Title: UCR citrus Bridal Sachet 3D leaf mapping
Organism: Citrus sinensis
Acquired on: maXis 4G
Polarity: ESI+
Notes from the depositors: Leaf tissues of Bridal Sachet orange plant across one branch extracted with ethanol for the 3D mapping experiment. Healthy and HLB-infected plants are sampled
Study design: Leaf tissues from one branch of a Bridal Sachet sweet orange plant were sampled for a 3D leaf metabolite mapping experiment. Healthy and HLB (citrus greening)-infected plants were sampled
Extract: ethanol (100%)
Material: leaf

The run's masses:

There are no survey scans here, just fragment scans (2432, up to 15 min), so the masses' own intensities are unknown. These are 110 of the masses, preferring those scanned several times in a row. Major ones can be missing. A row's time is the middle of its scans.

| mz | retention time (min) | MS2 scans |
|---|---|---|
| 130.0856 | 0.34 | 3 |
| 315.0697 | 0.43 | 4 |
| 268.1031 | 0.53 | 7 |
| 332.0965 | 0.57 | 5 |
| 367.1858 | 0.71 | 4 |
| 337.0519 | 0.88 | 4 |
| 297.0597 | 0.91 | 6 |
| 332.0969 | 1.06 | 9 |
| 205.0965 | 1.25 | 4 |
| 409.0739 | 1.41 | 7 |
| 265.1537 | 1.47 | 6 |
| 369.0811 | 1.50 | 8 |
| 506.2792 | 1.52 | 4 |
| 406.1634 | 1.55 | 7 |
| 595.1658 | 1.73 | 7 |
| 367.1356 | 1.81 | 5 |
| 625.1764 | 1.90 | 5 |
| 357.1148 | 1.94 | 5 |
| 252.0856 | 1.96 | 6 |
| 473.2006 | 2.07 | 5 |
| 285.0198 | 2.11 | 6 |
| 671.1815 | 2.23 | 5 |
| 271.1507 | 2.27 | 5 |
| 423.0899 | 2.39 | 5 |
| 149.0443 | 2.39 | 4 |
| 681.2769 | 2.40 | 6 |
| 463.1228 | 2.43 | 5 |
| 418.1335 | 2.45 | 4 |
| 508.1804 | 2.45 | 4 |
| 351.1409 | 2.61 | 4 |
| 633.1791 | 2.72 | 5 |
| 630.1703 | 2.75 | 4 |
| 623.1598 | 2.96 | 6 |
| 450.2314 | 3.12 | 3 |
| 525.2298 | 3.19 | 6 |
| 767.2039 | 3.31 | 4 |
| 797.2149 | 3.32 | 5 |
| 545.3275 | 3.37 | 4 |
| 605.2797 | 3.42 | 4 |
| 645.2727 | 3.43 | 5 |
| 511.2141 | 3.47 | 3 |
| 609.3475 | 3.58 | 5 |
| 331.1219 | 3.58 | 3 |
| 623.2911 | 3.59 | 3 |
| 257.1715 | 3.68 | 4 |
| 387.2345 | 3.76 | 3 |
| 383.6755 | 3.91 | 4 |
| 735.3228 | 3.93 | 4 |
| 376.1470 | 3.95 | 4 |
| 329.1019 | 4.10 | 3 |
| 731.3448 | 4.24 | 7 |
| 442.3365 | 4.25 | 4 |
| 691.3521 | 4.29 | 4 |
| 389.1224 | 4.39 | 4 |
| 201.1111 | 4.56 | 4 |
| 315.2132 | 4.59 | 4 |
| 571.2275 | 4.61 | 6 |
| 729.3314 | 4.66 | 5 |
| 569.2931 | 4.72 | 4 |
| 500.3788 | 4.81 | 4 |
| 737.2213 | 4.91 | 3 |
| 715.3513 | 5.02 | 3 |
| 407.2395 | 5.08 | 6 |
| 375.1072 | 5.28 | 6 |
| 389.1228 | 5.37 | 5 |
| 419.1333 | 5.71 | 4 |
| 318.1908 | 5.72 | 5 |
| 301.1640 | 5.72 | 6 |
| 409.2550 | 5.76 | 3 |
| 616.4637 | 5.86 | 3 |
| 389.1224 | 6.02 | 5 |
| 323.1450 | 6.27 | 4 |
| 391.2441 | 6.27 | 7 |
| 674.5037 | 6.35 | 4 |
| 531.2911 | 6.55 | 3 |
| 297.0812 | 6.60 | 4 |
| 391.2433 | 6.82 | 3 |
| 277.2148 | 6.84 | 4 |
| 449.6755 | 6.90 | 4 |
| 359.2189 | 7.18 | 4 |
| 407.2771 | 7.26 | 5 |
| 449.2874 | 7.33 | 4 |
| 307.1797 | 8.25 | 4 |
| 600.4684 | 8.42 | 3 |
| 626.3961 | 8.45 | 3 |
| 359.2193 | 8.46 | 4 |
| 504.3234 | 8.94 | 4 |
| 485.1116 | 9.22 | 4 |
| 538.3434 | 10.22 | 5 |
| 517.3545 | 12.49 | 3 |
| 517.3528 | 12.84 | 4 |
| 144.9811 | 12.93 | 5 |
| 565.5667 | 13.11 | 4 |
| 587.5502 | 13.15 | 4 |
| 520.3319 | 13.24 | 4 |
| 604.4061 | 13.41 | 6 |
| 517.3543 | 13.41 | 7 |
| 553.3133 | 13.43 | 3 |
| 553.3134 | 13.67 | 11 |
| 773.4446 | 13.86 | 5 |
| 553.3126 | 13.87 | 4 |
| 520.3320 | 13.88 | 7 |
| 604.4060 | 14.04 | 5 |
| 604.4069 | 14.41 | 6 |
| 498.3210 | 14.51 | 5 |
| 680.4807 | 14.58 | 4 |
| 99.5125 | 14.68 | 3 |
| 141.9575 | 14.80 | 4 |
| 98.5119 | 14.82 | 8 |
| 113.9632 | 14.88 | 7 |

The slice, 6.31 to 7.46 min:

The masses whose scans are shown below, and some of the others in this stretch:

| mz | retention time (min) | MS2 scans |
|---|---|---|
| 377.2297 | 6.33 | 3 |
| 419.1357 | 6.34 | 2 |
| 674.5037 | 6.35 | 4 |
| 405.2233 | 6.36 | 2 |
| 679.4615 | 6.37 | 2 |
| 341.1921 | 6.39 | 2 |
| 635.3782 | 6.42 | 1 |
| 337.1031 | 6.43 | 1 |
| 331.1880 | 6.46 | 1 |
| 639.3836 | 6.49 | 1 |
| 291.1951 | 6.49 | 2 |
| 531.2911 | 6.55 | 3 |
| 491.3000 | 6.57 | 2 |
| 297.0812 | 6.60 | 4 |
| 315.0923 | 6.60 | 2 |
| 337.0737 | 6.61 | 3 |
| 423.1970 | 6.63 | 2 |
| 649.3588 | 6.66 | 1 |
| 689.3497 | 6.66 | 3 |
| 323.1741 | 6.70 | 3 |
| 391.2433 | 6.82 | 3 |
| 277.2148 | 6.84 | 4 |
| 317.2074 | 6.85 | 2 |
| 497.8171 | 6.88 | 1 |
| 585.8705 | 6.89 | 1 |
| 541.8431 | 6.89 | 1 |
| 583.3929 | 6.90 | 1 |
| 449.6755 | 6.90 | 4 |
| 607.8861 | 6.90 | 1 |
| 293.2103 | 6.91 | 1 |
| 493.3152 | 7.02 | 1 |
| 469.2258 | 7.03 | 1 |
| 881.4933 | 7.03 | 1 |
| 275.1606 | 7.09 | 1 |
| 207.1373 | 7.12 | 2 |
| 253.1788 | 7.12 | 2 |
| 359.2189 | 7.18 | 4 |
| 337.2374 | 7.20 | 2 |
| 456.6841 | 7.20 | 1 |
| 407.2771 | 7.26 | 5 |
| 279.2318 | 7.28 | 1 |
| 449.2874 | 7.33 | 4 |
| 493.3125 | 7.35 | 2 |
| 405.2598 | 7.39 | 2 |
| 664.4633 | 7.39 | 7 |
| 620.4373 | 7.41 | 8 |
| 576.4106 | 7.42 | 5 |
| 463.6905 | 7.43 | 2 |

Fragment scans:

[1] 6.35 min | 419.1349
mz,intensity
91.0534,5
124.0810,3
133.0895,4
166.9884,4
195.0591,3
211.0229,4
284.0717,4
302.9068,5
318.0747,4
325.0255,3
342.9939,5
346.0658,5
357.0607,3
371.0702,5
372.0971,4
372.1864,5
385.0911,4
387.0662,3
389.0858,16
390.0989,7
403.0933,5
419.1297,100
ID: Best ion formula, uncertain: C21H23O9+.

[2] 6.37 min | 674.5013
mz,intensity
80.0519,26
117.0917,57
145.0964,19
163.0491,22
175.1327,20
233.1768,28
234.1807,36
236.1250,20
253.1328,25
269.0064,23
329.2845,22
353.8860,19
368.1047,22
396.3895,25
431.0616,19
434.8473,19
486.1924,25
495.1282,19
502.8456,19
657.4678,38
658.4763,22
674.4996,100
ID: Best ion formula, uncertain: C33H72NO12+. This ion alone may not settle the call.

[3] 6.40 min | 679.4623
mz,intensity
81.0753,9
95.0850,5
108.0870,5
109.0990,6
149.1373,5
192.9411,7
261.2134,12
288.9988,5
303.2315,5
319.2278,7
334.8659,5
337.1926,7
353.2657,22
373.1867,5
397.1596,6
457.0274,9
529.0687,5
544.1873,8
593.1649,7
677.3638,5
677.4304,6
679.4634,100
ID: Best ion formula, uncertain: C33H68NaO12+. This ion alone may not settle the call.

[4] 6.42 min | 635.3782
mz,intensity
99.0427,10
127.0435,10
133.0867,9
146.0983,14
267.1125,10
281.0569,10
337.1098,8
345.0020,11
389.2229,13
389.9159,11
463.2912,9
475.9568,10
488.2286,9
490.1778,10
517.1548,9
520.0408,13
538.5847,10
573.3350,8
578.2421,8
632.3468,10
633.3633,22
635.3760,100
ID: Best ion formula, uncertain: C35H51N6O3S+. The call may need more than this one scan.

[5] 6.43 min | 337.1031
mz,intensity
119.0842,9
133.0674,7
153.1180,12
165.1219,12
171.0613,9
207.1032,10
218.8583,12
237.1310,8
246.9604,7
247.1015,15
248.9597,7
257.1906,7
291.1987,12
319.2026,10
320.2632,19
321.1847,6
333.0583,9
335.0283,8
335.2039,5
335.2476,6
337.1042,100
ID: Best ion formula, uncertain: C18H18NaO5+. This ion alone may not settle the call.

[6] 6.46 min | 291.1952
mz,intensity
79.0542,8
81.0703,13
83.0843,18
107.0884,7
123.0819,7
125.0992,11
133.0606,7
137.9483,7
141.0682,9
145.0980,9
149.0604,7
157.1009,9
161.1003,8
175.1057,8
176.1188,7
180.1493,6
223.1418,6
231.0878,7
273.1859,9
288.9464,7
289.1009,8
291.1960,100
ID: Composition C18H27O3+; not identified further.

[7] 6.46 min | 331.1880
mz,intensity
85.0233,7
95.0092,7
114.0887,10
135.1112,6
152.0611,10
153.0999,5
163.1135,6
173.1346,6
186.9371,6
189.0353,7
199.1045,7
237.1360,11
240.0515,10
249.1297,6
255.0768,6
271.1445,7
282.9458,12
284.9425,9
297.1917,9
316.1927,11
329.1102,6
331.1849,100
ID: Best ion formula, uncertain: C18H28NaO4+. This ion alone may not settle the call.

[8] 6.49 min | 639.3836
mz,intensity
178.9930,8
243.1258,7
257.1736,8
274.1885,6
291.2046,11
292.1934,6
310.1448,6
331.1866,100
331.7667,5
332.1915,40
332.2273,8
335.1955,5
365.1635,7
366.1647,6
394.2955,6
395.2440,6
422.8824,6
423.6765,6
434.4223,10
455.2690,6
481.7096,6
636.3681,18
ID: Best ion formula, uncertain: C36H56NaO8+.
Peak formulas, by exact mass: 395.2440: C22H35O6+ | 335.1955: C21H28NaO2+ | 178.9930: C6H4NaO5+

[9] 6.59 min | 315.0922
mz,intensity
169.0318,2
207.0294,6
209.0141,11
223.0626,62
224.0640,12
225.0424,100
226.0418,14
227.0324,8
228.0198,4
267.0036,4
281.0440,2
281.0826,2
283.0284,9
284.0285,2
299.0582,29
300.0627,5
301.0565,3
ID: Reads as siloxane background ion.

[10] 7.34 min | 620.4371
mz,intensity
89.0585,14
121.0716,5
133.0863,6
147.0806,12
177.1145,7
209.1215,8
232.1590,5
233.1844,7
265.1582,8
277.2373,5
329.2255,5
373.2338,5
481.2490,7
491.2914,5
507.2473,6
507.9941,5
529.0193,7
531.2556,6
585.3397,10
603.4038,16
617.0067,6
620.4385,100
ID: Best ion formula, uncertain: C32H62NO10+.

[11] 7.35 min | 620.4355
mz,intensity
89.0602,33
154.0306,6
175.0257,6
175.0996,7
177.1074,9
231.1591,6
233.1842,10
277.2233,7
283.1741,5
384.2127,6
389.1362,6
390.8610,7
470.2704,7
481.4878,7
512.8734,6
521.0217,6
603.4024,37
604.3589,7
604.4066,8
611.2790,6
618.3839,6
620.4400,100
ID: Best ion formula, uncertain: C32H62NO10+. This scan alone may not settle the call.

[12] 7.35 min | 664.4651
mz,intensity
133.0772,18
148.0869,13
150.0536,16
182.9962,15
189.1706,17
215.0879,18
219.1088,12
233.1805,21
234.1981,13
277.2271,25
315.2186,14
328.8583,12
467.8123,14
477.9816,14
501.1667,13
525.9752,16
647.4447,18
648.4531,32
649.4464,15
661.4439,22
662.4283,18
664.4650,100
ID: Best ion formula, uncertain: C34H66NO11+. This scan alone may not settle the call.

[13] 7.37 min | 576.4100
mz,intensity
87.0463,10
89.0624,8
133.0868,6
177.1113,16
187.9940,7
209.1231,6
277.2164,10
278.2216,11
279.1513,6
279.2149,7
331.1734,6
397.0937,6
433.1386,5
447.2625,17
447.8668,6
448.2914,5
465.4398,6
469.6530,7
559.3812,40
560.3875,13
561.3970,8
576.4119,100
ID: Composition C30H58NO9+; not identified further. This scan alone may not settle the call.

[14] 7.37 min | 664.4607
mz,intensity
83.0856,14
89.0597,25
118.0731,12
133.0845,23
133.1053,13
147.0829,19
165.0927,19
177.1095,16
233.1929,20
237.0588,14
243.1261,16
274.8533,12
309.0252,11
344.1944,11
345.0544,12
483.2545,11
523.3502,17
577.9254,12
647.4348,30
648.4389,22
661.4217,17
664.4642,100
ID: Best ion formula, uncertain: C34H66NO11+. This scan alone may not settle the call.

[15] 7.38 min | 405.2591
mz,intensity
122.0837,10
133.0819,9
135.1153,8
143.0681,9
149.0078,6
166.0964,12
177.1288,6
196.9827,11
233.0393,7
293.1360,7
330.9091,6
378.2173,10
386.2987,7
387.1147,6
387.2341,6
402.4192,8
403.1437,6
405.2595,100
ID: Best ion formula, uncertain: C22H38NaO5+. This ion alone may not settle the call.

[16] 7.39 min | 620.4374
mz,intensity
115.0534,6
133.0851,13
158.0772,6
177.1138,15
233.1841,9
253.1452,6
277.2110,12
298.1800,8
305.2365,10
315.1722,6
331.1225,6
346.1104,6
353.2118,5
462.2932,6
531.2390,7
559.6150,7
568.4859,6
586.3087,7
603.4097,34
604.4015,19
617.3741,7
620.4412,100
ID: Best ion formula, uncertain: C32H62NO10+.

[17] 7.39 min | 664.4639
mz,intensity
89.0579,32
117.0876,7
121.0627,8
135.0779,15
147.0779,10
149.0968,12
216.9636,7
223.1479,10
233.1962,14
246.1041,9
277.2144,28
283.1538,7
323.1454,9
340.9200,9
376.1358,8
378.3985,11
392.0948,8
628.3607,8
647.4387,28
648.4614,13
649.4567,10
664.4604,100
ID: Best ion formula, uncertain: C34H66NO11+. This scan alone may not settle the call.
Peak formulas, by exact mass: 664.4604: precursor | 647.4387: C34H63O11+ (loss of NH3) | 323.1454: C17H23O6+ | 283.1538: C15H23O5+ | 277.2144: C18H29O2+ | 223.1479: C17H19+ | 149.0968: C10H13O+ | 89.0579: C4H9O2+

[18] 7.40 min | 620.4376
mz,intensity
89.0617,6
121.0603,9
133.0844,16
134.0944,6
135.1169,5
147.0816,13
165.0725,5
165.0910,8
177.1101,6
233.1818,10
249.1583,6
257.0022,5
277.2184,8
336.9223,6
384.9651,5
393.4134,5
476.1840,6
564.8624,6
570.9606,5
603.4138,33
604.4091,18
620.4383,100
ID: Best ion formula, uncertain: C32H62NO10+. This scan alone may not settle the call.

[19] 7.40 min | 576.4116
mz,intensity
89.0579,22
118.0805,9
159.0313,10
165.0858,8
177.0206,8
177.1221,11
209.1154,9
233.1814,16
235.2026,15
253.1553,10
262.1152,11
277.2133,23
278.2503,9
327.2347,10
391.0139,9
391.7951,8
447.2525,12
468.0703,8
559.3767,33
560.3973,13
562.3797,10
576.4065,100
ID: Best ion formula, uncertain: C30H58NO9+. This scan alone may not settle the call.

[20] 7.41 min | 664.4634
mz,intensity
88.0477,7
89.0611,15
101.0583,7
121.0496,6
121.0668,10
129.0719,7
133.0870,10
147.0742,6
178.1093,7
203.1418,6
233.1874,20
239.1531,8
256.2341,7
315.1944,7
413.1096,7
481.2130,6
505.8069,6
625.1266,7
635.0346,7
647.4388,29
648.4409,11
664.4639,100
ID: Best ion formula, uncertain: C34H66NO11+. This scan alone may not settle the call.

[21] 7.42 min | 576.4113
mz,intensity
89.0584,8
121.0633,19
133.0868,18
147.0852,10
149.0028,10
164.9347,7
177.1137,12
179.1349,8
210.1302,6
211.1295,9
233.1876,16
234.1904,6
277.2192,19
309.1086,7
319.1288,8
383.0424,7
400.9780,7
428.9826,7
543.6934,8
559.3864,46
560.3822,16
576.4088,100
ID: Composition C30H58NO9+; not identified further. This scan alone may not settle the call.

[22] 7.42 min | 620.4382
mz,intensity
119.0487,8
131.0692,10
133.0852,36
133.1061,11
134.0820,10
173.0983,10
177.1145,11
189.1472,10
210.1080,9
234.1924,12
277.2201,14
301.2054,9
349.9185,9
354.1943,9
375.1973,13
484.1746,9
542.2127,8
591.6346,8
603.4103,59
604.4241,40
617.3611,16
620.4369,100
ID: Composition C32H62NO10+; not identified further. This scan alone may not settle the call.

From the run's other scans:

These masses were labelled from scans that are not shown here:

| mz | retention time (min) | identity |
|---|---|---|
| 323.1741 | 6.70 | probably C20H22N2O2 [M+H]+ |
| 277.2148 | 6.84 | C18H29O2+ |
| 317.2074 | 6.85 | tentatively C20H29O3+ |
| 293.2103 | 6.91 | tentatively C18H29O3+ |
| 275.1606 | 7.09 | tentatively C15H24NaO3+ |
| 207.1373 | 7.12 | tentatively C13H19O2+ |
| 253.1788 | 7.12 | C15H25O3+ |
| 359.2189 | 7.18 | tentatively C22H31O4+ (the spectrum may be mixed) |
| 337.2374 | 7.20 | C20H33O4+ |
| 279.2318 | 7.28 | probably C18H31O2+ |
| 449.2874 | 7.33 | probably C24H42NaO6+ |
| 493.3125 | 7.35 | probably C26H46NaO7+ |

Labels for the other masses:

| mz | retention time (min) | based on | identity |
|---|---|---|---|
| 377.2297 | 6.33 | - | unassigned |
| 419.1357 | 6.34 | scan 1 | tentatively C21H23O9+ |
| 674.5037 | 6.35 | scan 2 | tentatively C33H72NO12+ |
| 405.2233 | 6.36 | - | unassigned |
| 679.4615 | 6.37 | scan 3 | tentatively C33H68NaO12+ |
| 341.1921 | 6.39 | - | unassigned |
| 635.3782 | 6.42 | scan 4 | tentatively C35H51N6O3S+ |
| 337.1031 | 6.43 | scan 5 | tentatively C18H18NaO5+ |
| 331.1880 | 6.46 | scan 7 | tentatively C18H28NaO4+ |
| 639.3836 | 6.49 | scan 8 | tentatively C36H56NaO8+ |
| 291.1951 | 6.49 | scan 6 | probably C18H27O3+ |
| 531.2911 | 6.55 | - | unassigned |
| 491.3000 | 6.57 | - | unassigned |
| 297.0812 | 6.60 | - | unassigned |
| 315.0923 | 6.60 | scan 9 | probably a siloxane background ion |
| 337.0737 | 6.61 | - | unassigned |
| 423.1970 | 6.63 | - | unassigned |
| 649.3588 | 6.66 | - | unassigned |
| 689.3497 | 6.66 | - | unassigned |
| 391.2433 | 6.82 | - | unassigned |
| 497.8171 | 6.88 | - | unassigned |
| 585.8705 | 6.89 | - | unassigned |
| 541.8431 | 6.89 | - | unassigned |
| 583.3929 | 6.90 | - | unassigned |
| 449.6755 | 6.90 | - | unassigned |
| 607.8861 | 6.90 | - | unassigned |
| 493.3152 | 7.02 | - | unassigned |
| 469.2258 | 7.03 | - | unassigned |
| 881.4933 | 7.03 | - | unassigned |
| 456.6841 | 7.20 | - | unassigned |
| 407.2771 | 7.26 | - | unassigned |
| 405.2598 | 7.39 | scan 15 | tentatively C22H38NaO5+ |
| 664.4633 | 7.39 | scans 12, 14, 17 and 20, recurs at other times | tentatively C34H66NO11+ (perhaps background, or a peak's tail) |
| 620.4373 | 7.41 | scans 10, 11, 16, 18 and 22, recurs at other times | tentatively C32H62NO10+ (perhaps background, or a peak's tail) |
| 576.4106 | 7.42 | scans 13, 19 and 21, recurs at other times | probably C30H58NO9+ (perhaps background, or a peak's tail) |
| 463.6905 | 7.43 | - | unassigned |